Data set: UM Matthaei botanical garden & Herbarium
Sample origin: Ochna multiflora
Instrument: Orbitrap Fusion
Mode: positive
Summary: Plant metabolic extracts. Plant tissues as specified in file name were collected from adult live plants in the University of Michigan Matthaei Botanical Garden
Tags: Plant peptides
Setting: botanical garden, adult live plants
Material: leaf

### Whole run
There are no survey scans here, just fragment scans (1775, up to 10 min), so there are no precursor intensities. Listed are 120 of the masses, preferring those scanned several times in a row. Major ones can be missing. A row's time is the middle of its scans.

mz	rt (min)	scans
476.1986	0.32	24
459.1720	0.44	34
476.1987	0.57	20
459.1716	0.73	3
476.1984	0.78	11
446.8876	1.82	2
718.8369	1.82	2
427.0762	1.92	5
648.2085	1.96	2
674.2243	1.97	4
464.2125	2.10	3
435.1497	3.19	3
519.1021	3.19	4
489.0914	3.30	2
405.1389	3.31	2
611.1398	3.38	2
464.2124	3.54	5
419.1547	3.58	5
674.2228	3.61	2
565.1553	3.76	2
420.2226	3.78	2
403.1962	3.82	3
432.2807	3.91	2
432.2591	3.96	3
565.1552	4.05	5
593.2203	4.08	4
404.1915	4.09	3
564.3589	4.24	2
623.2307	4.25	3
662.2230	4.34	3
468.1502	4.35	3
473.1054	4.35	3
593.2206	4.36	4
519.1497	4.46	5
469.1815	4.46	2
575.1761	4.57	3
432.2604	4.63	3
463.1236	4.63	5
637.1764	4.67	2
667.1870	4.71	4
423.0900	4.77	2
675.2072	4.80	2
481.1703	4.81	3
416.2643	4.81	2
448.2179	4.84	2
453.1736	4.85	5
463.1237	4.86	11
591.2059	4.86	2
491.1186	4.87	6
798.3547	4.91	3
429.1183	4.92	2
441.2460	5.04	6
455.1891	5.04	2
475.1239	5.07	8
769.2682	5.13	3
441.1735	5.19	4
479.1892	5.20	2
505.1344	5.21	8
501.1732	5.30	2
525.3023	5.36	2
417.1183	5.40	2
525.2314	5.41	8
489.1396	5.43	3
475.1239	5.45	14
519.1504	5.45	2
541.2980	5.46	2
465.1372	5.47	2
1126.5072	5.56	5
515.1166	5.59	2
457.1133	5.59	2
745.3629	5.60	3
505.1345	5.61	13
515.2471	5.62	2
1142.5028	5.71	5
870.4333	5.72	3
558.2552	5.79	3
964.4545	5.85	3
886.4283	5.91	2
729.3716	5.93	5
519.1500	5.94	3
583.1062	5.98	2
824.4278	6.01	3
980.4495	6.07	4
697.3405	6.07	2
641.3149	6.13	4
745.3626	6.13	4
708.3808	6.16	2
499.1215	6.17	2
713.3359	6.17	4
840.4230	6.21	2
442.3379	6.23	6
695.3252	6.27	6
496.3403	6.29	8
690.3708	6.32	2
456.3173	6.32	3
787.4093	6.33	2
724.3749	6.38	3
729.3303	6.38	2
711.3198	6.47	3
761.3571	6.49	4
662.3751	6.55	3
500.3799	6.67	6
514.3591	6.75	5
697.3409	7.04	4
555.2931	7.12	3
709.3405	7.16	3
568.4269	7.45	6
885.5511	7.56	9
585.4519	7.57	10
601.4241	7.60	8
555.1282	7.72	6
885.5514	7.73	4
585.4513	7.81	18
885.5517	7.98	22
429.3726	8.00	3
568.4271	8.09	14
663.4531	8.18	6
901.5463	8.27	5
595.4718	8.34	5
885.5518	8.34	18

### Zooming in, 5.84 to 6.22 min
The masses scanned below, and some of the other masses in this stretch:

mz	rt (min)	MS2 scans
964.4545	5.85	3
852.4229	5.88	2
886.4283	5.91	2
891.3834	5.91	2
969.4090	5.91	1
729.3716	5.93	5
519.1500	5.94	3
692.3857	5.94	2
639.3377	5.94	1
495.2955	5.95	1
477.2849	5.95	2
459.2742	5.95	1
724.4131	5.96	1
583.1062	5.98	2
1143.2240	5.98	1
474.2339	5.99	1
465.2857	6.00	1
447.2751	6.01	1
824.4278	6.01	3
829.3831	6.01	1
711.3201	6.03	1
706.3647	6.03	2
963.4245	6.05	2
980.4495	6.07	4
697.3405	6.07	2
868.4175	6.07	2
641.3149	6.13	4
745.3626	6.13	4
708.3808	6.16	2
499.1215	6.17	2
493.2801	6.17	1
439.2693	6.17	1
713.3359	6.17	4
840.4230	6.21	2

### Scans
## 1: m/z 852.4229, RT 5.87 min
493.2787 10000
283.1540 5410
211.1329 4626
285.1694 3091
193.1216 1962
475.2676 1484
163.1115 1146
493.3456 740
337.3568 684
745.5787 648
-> Best ion formula, uncertain: C39H66NO19+. (p = 0.74).
Peaks:
- m/z 163.1115 C11H15O+
- m/z 211.1329 C12H19O3+
- m/z 283.1540 C15H23O5+
- m/z 285.1694 C15H25O5+
- m/z 493.2787 C27H41O8+

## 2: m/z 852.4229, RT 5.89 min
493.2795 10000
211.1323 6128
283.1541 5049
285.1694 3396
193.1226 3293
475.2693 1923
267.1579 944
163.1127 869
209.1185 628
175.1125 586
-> C39H66NO19+; most likely C39H62O19 as [M+NH4]+. No structure assigned. (p = 0.71).
Peaks:
- m/z 163.1127 C11H15O+
- m/z 175.1125 C12H15O+
- m/z 193.1226 C12H17O2+
- m/z 209.1185 C12H17O3+
- m/z 283.1541 C15H23O5+
- m/z 285.1694 C15H25O5+
- m/z 475.2693 C27H39O7+
- m/z 493.2795 C27H41O8+

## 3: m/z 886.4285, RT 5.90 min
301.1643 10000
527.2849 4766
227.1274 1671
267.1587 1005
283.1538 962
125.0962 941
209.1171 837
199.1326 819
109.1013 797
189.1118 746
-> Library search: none. Formula: undetermined. Fragments with one fitting formula: 125.0962 C8H13O+, 109.1013 C8H13+.

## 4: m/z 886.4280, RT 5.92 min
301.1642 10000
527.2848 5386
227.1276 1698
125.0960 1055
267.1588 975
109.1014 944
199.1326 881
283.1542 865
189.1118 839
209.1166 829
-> Best ion formula, uncertain: C39H68NO21+.
Peaks:
- m/z 109.1014 C8H13+
- m/z 125.0960 C8H13O+
- m/z 189.1118 C9H17O4+
- m/z 199.1326 C11H19O3+
- m/z 227.1276 C12H19O4+
- m/z 267.1588 C15H23O4+
- m/z 283.1542 C15H23O5+
- m/z 301.1642 C15H25O6+
- m/z 527.2848 C27H43O10+

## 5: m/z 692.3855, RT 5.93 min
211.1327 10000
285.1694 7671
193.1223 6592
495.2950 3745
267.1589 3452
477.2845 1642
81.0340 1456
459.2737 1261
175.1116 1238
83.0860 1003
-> Likely the lipid MGDG 24:4;O4 (C33H54O14, [M+NH4]+). (p = 0.73).
Peaks:
- m/z 81.0340 C5H5O+
- m/z 83.0860 C6H11+
- m/z 175.1116 C12H15O+
- m/z 193.1223 C12H17O2+
- m/z 211.1327 C12H19O3+
- m/z 267.1589 C15H23O4+
- m/z 285.1694 C15H25O5+
- m/z 495.2950 C27H43O8+

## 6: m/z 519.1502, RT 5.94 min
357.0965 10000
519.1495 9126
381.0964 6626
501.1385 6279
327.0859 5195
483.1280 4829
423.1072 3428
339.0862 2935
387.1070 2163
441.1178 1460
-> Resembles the [M+H]+ spectrum of 6'-O-Acetylmangiferin (CC(=O)OCC1OC(c2c(O)cc3oc4cc(O)c(O)cc4c(=O)c3c2O)C(O)C(O)C1O, m/z 465.1028); the precursor differs by +C4H6. Likely C25H26O12, observed as [M+H]+. The formula is firmer than the structure.
Peaks:
- m/z 327.0859 C18H15O6+
- m/z 339.0862 C19H15O6+
- m/z 357.0965 C19H17O7+
- m/z 381.0964 C21H17O7+
- m/z 423.1072 C23H19O8+
- m/z 441.1178 C23H21O9+ (C2H6O3 lost)
- m/z 483.1280 C25H23O10+ (2 H2O lost)
- m/z 501.1385 C25H25O11+ (H2O lost)
- m/z 519.1495 C25H27O12+ precursor

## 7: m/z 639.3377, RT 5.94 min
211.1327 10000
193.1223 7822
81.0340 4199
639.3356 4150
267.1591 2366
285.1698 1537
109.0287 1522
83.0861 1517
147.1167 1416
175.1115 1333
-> Appears at about the same time as scan 5, and together they fit one molecule, C33H54O14, as [M+NH4]+ there and [M+H-2H2O]+ here. Going by this scan only: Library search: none. Formula: undetermined. Fragments with one fitting formula: 147.1167 C11H15+, 109.0287 C6H5O2+, 83.0861 C6H11+, 81.0340 C5H5O+.

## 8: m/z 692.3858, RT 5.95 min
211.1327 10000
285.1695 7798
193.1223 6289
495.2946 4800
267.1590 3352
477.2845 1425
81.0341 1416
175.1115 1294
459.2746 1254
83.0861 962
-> Likely the lipid MGDG 24:4;O4 (C33H54O14, [M+NH4]+). (p = 0.73).
Peaks:
- m/z 81.0341 C5H5O+
- m/z 83.0861 C6H11+
- m/z 175.1115 C12H15O+
- m/z 193.1223 C12H17O2+
- m/z 211.1327 C12H19O3+
- m/z 267.1590 C15H23O4+
- m/z 285.1695 C15H25O5+
- m/z 495.2946 C27H43O8+

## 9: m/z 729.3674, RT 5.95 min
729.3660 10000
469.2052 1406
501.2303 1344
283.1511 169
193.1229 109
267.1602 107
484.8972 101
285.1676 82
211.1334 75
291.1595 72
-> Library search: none. Tentative formulas, best first: C34H58NaO15+, score 0.63. The first would be C34H58O15 as [M+Na]+. If C34H58NaO15+: fragment formulas: 501.2303 C22H38NaO11+, 469.2052 C21H34NaO10+, 291.1595 C17H23O4+, 285.1676 C13H26NaO5+, 283.1511 C13H24NaO5+, 267.1602 C15H23O4+, 211.1334 C12H19O3+, 193.1229 C12H17O2+.

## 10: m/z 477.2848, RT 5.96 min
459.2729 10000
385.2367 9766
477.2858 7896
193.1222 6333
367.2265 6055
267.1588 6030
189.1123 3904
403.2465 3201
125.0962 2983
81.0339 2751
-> Composition C27H41O7+; not identified further. (p = 0.99).
Peaks:
- m/z 81.0339 C5H5O+
- m/z 125.0962 C8H13O+
- m/z 189.1123 C9H17O4+
- m/z 193.1222 C12H17O2+
- m/z 267.1588 C15H23O4+
- m/z 367.2265 C24H31O3+
- m/z 385.2367 C24H33O4+ (C3H8O3 lost)
- m/z 477.2858 C27H41O7+ precursor

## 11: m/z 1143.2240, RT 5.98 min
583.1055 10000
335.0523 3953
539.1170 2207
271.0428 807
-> Composition C52H48NaO28+; not identified further. This ion alone may not settle the call. Much of the strong signal is not assigned to this ion.

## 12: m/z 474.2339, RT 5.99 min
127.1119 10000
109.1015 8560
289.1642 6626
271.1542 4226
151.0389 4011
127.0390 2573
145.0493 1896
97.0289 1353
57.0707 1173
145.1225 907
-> Best ion formula, uncertain: C22H36NO10+. (p = 0.84).
Peaks:
- m/z 57.0707 C4H9+
- m/z 97.0289 C5H5O2+
- m/z 109.1015 C8H13+
- m/z 127.0390 C6H7O3+
- m/z 127.1119 C8H15O+
- m/z 145.0493 C6H9O4+
- m/z 145.1225 C8H17O2+
- m/z 151.0389 C8H7O3+
- m/z 271.1542 C14H23O5+
- m/z 289.1642 C14H25O6+

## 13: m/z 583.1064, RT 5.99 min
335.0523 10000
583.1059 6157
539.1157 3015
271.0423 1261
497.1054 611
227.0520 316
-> C26H24NaO14+; most likely C26H24O14 as [M+Na]+. No structure assigned. (p = 0.99).
Peaks:
- m/z 271.0423 C9H12NaO8+
- m/z 335.0523 C17H12NaO6+
- m/z 497.1054 C23H22NaO11+ (C3H2O3 lost)
- m/z 539.1157 C25H24NaO12+ (CO2 lost)
- m/z 583.1059 C26H24NaO14+ precursor

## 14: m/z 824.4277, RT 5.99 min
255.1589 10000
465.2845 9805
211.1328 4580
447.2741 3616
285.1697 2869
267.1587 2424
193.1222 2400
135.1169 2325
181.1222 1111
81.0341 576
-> Best ion formula, uncertain: C38H66NO18+. (p = 0.51).
Peaks:
- m/z 81.0341 C5H5O+
- m/z 135.1169 C10H15+
- m/z 181.1222 C11H17O2+
- m/z 193.1222 C12H17O2+
- m/z 211.1328 C12H19O3+
- m/z 255.1589 C14H23O4+
- m/z 267.1587 C15H23O4+
- m/z 285.1697 C15H25O5+
- m/z 447.2741 C26H39O6+
- m/z 465.2845 C26H41O7+

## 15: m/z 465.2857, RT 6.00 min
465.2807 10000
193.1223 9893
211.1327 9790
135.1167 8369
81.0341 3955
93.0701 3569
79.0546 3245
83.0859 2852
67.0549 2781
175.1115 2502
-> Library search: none. Tentative formulas, best first: C26H41O7+, score 0.51. The first would be C26H40O7 as [M+H]+. If C26H41O7+: assigned ions: 211.1327 C12H19O3+, 193.1223 C12H17O2+, 175.1115 C12H15O+, 135.1167 C10H15+, 93.0701 C7H9+, 83.0859 C6H11+, 81.0341 C5H5O+, 79.0546 C6H7+, 67.0549 C5H7+.

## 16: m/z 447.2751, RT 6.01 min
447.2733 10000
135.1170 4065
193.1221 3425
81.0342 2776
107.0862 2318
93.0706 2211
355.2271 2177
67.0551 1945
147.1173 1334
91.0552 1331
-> Composition C26H39O6+; not identified further. (p = 0.99).
Peaks:
- m/z 67.0551 C5H7+
- m/z 81.0342 C5H5O+
- m/z 91.0552 C7H7+
- m/z 93.0706 C7H9+
- m/z 107.0862 C8H11+
- m/z 135.1170 C10H15+
- m/z 147.1173 C11H15+
- m/z 193.1221 C12H17O2+
- m/z 355.2271 C23H31O3+ (C3H8O3 lost)
- m/z 447.2733 C26H39O6+ precursor

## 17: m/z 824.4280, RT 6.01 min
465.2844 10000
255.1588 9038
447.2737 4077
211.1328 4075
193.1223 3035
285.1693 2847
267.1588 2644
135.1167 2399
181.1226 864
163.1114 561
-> Best ion formula, uncertain: C38H66NO18+. (p = 0.51).
Peaks:
- m/z 135.1167 C10H15+
- m/z 163.1114 C11H15O+
- m/z 181.1226 C11H17O2+
- m/z 193.1223 C12H17O2+
- m/z 211.1328 C12H19O3+
- m/z 255.1588 C14H23O4+
- m/z 267.1588 C15H23O4+
- m/z 285.1693 C15H25O5+
- m/z 447.2737 C26H39O6+
- m/z 465.2844 C26H41O7+

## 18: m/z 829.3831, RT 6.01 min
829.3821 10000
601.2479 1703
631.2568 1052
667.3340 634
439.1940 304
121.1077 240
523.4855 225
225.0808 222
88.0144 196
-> C38H62NaO18+; most likely C38H62O18 as [M+Na]+. No structure assigned. (p = 0.76).
Peaks:
- m/z 439.1940 C20H32NaO9+
- m/z 631.2568 C27H44NaO15+
- m/z 829.3821 C38H62NaO18+ precursor

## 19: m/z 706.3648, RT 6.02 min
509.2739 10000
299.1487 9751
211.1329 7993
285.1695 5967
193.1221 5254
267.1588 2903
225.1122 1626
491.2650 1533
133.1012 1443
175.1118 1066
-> A weak lead: MGDG 24:5;O5, C33H52O15, [M+NH4]+. (p = 0.65).
Peaks:
- m/z 133.1012 C10H13+
- m/z 175.1118 C12H15O+
- m/z 193.1221 C12H17O2+
- m/z 211.1329 C12H19O3+
- m/z 225.1122 C12H17O4+
- m/z 267.1588 C15H23O4+
- m/z 285.1695 C15H25O5+
- m/z 299.1487 C15H23O6+
- m/z 509.2739 C27H41O9+

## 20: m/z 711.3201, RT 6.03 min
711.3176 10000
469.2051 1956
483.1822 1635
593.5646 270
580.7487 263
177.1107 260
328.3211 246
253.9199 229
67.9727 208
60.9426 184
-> Comes out with scan 19, and together they fit one molecule, C33H52O15, as [M+NH4]+ there and [M+Na]+ here. So this ion is probably C33H52NaO15+.

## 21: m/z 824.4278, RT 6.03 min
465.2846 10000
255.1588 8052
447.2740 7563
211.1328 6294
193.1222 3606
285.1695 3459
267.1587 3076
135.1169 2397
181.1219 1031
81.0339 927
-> Comes out with scan 18, and the two masses fit one molecule, C38H62O18, as [M+Na]+ there and [M+NH4]+ here. So this ion is probably C38H66NO18+.
Peaks:
- m/z 81.0339 C5H5O+
- m/z 135.1169 C10H15+
- m/z 181.1219 C11H17O2+
- m/z 193.1222 C12H17O2+
- m/z 211.1328 C12H19O3+
- m/z 255.1588 C14H23O4+
- m/z 267.1587 C15H23O4+
- m/z 285.1695 C15H25O5+
- m/z 447.2740 C26H39O6+
- m/z 465.2846 C26H41O7+

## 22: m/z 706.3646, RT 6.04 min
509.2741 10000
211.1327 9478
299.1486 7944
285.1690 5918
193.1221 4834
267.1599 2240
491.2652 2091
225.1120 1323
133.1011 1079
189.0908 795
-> A weak lead: MGDG 24:5;O5, C33H52O15, [M+NH4]+. (p = 0.65).
Peaks:
- m/z 133.1011 C10H13+
- m/z 189.0908 C12H13O2+
- m/z 193.1221 C12H17O2+
- m/z 211.1327 C12H19O3+
- m/z 225.1120 C12H17O4+
- m/z 267.1599 C15H23O4+
- m/z 299.1486 C15H23O6+
- m/z 509.2741 C27H41O9+

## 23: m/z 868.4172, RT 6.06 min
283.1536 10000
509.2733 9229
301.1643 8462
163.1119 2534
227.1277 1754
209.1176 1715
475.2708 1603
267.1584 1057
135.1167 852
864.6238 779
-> Best ion formula, uncertain: C39H66NO20+.
Peaks:
- m/z 135.1167 C10H15+
- m/z 163.1119 C11H15O+
- m/z 209.1176 C12H17O3+
- m/z 227.1277 C12H19O4+
- m/z 283.1536 C15H23O5+
- m/z 301.1643 C15H25O6+
- m/z 475.2708 C27H39O7+

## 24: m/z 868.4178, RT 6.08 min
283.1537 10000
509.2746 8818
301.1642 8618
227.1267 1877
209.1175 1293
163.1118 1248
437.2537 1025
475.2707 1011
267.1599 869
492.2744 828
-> Best ion formula, uncertain: C39H66NO20+.
Peaks:
- m/z 163.1118 C11H15O+
- m/z 209.1175 C12H17O3+
- m/z 267.1599 C15H23O4+
- m/z 283.1537 C15H23O5+
- m/z 301.1642 C15H25O6+
- m/z 437.2537 C24H37O7+
- m/z 475.2707 C27H39O7+
- m/z 509.2746 C27H41O9+

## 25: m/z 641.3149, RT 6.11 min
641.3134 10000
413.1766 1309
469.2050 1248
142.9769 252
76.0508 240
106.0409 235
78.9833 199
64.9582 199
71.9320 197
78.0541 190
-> Best ion formula, uncertain: C30H50NaO13+. This scan alone may not settle the call.

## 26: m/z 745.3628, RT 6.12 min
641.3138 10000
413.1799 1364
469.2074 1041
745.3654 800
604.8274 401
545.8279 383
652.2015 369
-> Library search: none. Tentative formulas, best first: C34H58NaO16+, score 0.22.

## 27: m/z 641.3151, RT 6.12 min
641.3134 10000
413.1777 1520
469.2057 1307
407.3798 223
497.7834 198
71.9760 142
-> C30H50NaO13+; most likely C30H50O13 as [M+Na]+. No structure assigned. This scan alone may not settle the call. (p = 0.72).
Peaks:
- m/z 413.1777 C18H30NaO9+
- m/z 469.2057 C21H34NaO10+
- m/z 641.3134 C30H50NaO13+ precursor

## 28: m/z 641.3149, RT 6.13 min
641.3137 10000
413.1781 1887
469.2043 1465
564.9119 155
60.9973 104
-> C30H50NaO13+; most likely C30H50O13 as [M+Na]+. No structure assigned. This scan alone may not settle the call. (p = 0.72).
Peaks:
- m/z 413.1781 C18H30NaO9+
- m/z 469.2043 C21H34NaO10+
- m/z 641.3137 C30H50NaO13+ precursor

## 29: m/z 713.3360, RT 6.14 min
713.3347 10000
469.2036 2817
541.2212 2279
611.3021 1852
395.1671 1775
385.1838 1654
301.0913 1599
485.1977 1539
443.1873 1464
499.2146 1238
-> C33H54NaO15+; most likely C33H54O15 as [M+Na]+. No structure assigned. This ion alone may not settle the call. (p = 0.82).
Peaks:
- m/z 385.1838 C17H30NaO8+
- m/z 395.1671 C18H28NaO8+
- m/z 469.2036 C21H34NaO10+
- m/z 499.2146 C22H36NaO11+
- m/z 713.3347 C33H54NaO15+ precursor

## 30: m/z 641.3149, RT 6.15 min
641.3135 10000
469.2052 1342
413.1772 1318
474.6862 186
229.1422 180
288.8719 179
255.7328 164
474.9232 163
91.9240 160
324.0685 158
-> Best ion formula, uncertain: C30H50NaO13+. This scan alone may not settle the call.

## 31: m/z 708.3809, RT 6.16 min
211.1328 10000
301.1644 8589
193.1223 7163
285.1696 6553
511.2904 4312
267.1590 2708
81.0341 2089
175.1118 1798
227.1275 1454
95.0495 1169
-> Comes out with scan 29, and together they fit one molecule, C33H54O15, as [M+Na]+ there and [M+NH4]+ here. So this ion is probably C33H58NO15+.
Peaks:
- m/z 81.0341 C5H5O+
- m/z 95.0495 C6H7O+
- m/z 175.1118 C12H15O+
- m/z 193.1223 C12H17O2+
- m/z 211.1328 C12H19O3+
- m/z 227.1275 C12H19O4+
- m/z 267.1590 C15H23O4+
- m/z 285.1696 C15H25O5+
- m/z 301.1644 C15H25O6+
- m/z 511.2904 C27H43O9+

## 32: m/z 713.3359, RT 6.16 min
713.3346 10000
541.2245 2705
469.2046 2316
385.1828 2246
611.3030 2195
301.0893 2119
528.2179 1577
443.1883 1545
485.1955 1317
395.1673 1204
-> C33H54NaO15+; most likely C33H54O15 as [M+Na]+. No structure assigned. This ion alone may not settle the call. (p = 0.82).
Peaks:
- m/z 301.0893 C11H18NaO8+
- m/z 385.1828 C17H30NaO8+
- m/z 395.1673 C18H28NaO8+
- m/z 443.1883 C19H32NaO10+
- m/z 469.2046 C21H34NaO10+
- m/z 528.2179 C23H37NaO12+•
- m/z 541.2245 C24H38NaO12+
- m/z 611.3030 C29H48NaO12+
- m/z 713.3346 C33H54NaO15+ precursor

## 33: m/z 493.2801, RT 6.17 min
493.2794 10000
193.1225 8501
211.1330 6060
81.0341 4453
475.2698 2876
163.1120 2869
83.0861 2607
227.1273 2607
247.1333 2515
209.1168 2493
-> Best ion formula, uncertain: C27H41O8+. (p = 0.81).
Peaks:
- m/z 81.0341 C5H5O+
- m/z 83.0861 C6H11+
- m/z 163.1120 C11H15O+
- m/z 193.1225 C12H17O2+
- m/z 209.1168 C12H17O3+
- m/z 211.1330 C12H19O3+
- m/z 247.1333 C15H19O3+
- m/z 475.2698 C27H39O7+ (H2O lost)
- m/z 493.2794 C27H41O8+ precursor

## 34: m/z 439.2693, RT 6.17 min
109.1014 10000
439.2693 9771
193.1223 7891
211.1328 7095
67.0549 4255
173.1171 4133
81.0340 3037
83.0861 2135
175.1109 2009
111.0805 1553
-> C24H39O7+; most likely C24H38O7 as [M+H]+. No structure assigned. (p = 0.74).
Peaks:
- m/z 67.0549 C5H7+
- m/z 81.0340 C5H5O+
- m/z 83.0861 C6H11+
- m/z 109.1014 C8H13+
- m/z 111.0805 C7H11O+
- m/z 173.1171 C9H17O3+
- m/z 193.1223 C12H17O2+
- m/z 211.1328 C12H19O3+
- m/z 439.2693 C24H39O7+ precursor

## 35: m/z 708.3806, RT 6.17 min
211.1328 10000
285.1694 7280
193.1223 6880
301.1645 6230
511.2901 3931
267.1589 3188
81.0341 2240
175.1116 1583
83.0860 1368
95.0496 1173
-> Elutes with scan 29, and the two masses fit one molecule, C33H54O15, as [M+Na]+ there and [M+NH4]+ here. So this ion is probably C33H58NO15+.
Peaks:
- m/z 81.0341 C5H5O+
- m/z 83.0860 C6H11+
- m/z 95.0496 C6H7O+
- m/z 175.1116 C12H15O+
- m/z 193.1223 C12H17O2+
- m/z 211.1328 C12H19O3+
- m/z 267.1589 C15H23O4+
- m/z 285.1694 C15H25O5+
- m/z 301.1645 C15H25O6+
- m/z 511.2901 C27H43O9+

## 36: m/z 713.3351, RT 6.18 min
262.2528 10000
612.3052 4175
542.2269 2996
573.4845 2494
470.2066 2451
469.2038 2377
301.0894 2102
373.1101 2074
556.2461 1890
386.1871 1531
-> Best ion formula, uncertain: C33H54NaO15+. This ion alone may not settle the call. Much of the strong signal is not assigned to this ion.

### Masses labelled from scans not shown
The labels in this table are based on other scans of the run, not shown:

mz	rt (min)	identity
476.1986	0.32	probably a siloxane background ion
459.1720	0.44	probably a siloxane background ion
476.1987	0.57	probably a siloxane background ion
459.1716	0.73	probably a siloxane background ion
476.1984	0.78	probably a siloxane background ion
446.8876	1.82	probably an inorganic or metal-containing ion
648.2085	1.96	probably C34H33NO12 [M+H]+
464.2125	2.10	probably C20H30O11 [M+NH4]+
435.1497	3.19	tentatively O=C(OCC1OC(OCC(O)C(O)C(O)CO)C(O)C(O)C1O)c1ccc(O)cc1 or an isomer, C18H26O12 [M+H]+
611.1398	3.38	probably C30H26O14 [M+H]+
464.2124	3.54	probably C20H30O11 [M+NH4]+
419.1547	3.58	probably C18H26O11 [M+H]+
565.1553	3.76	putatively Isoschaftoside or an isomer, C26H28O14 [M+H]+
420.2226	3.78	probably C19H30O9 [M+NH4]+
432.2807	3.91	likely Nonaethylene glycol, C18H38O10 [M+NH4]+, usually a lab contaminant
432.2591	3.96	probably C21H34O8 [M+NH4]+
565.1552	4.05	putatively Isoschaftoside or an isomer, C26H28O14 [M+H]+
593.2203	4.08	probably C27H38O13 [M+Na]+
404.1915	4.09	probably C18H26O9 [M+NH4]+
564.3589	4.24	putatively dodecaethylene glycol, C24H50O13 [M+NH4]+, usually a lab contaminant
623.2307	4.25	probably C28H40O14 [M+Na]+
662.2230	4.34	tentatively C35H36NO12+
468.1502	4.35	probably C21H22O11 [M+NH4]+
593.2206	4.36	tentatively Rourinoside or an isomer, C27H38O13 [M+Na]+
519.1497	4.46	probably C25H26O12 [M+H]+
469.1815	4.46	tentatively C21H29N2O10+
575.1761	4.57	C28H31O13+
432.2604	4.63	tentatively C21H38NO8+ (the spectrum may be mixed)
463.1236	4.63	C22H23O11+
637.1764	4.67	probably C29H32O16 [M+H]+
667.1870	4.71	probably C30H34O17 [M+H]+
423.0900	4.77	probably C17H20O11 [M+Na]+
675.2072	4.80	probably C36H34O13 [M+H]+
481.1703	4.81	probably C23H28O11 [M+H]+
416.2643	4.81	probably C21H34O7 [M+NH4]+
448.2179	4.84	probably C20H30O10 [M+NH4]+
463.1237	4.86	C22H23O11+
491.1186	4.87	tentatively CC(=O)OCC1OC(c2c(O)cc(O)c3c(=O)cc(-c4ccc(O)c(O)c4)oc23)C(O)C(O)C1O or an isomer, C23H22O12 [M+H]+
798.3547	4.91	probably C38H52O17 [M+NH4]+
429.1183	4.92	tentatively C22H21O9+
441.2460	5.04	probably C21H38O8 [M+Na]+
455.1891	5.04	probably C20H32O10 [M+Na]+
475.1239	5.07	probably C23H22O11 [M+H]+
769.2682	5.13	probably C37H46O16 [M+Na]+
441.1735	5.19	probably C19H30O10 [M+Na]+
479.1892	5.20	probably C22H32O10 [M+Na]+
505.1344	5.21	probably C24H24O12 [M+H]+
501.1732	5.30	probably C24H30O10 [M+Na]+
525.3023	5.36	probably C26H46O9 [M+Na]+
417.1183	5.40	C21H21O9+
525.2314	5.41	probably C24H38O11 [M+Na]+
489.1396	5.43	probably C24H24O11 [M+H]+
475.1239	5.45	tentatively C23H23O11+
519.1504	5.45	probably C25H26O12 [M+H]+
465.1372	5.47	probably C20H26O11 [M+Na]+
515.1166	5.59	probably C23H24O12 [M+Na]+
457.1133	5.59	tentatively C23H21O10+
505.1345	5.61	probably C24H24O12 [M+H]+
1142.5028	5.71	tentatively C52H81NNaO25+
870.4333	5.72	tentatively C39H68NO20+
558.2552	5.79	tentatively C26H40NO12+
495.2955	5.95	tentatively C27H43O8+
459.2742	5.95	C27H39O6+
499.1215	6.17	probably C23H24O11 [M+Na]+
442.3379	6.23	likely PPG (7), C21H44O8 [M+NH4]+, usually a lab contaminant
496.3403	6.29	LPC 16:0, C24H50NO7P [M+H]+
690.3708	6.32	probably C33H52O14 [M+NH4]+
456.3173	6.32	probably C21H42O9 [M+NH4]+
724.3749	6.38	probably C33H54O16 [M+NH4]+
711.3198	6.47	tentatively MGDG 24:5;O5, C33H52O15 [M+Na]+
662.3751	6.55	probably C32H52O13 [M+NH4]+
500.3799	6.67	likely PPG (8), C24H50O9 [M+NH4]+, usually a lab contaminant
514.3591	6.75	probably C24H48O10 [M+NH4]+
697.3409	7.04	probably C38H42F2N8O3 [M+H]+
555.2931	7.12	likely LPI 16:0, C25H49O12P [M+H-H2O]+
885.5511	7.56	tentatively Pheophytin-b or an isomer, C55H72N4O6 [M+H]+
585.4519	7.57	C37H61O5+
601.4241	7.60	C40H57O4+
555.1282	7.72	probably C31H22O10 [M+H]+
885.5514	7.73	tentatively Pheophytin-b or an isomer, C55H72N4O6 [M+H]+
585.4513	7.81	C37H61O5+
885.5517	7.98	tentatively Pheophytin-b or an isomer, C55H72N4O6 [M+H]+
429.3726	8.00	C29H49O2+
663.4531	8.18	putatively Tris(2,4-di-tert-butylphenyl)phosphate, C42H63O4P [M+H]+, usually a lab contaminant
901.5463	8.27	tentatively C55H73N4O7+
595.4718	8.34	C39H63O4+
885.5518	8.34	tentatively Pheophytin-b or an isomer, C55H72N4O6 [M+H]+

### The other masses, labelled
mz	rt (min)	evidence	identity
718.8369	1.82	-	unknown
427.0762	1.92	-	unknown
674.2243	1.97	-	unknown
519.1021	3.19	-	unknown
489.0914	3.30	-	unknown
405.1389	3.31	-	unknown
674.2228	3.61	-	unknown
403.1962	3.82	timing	probably [M+H]+ of the molecule that gives 420.2226 (C19H30O9)
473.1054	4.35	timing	probably [M+Na]+ of the molecule that gives 468.1502 (C21H22O11)
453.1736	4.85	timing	probably [M+Na]+ of the molecule that gives 448.2179 (C20H30O10)
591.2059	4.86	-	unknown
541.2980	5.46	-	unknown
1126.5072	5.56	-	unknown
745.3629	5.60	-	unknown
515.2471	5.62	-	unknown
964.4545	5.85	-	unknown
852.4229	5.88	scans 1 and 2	probably C39H62O19 [M+NH4]+
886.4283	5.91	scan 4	tentatively C39H68NO21+
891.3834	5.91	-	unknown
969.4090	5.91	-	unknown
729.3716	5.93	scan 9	unknown
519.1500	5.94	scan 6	probably C25H26O12 [M+H]+
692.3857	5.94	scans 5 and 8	likely MGDG 24:4;O4, C33H54O14 [M+NH4]+
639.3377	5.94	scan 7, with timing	probably [M+H-2H2O]+ of the molecule that gives 692.3857 (likely MGDG 24:4;O4)
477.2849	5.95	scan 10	C27H41O7+
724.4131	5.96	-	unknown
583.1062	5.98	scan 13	probably C26H24O14 [M+Na]+
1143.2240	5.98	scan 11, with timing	probably [2M+Na]+ of the molecule that gives 583.1062 (C26H24O14)
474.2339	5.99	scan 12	tentatively C22H36NO10+
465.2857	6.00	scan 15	unknown
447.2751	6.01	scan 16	C26H39O6+
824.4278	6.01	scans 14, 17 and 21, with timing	probably [M+NH4]+ of the molecule that gives 829.3831 (C38H62O18)
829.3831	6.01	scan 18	probably C38H62O18 [M+Na]+
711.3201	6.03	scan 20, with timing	probably [M+Na]+ of the molecule that gives 706.3647 (tentatively MGDG 24:5;O5)
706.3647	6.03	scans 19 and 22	tentatively MGDG 24:5;O5, C33H52O15 [M+NH4]+
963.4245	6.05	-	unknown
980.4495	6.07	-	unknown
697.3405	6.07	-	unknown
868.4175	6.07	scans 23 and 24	tentatively C39H66NO20+
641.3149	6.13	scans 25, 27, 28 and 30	probably C30H50O13 [M+Na]+
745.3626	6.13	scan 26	unknown
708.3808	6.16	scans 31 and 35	probably C33H54O15 [M+NH4]+
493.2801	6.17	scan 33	tentatively C27H41O8+
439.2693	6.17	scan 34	probably C24H38O7 [M+H]+
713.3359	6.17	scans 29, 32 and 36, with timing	probably [M+Na]+ of the molecule that gives 708.3808 (C33H54O15)
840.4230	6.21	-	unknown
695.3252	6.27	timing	probably [M+Na]+ of the molecule that gives 690.3708 (C33H52O14)
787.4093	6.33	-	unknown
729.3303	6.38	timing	probably [M+Na]+ of the molecule that gives 724.3749 (C33H54O16)
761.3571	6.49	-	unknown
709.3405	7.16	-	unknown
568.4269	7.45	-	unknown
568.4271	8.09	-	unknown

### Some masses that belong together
- At 3.78 min, 2 masses probably come from one molecule, C19H30O9: 420.2226 [M+NH4]+ and 403.1962 [M+H]+.
- At 4.35 min, 2 masses probably come from one molecule, C21H22O11: 468.1502 [M+NH4]+ and 473.1054 [M+Na]+.
- At 4.84 min, 2 masses probably come from one molecule, C20H30O10: 448.2179 [M+NH4]+ and 453.1736 [M+Na]+.
- At 5.94 min, 2 masses probably come from one molecule, likely MGDG 24:4;O4 (C33H54O14): 692.3857 [M+NH4]+ and 639.3377 [M+H-2H2O]+.
- At 5.98 min, 2 masses probably come from one molecule, C26H24O14: 583.1062 [M+Na]+ and 1143.2240 [2M+Na]+.
- At 6.01 min, 2 masses probably come from one molecule, C38H62O18: 829.3831 [M+Na]+ and 824.4278 [M+NH4]+.
- At 6.03 min, 2 masses probably come from one molecule, tentatively MGDG 24:5;O5 (C33H52O15): 706.3647 [M+NH4]+ and 711.3201 [M+Na]+.
- At 6.16 min, 2 masses probably come from one molecule, C33H54O15: 708.3808 [M+NH4]+ and 713.3359 [M+Na]+.
- At 6.32 min, 2 masses probably come from one molecule, C33H52O14: 690.3708 [M+NH4]+ and 695.3252 [M+Na]+.
- At 6.38 min, 2 masses probably come from one molecule, C33H54O16: 724.3749 [M+NH4]+ and 729.3303 [M+Na]+.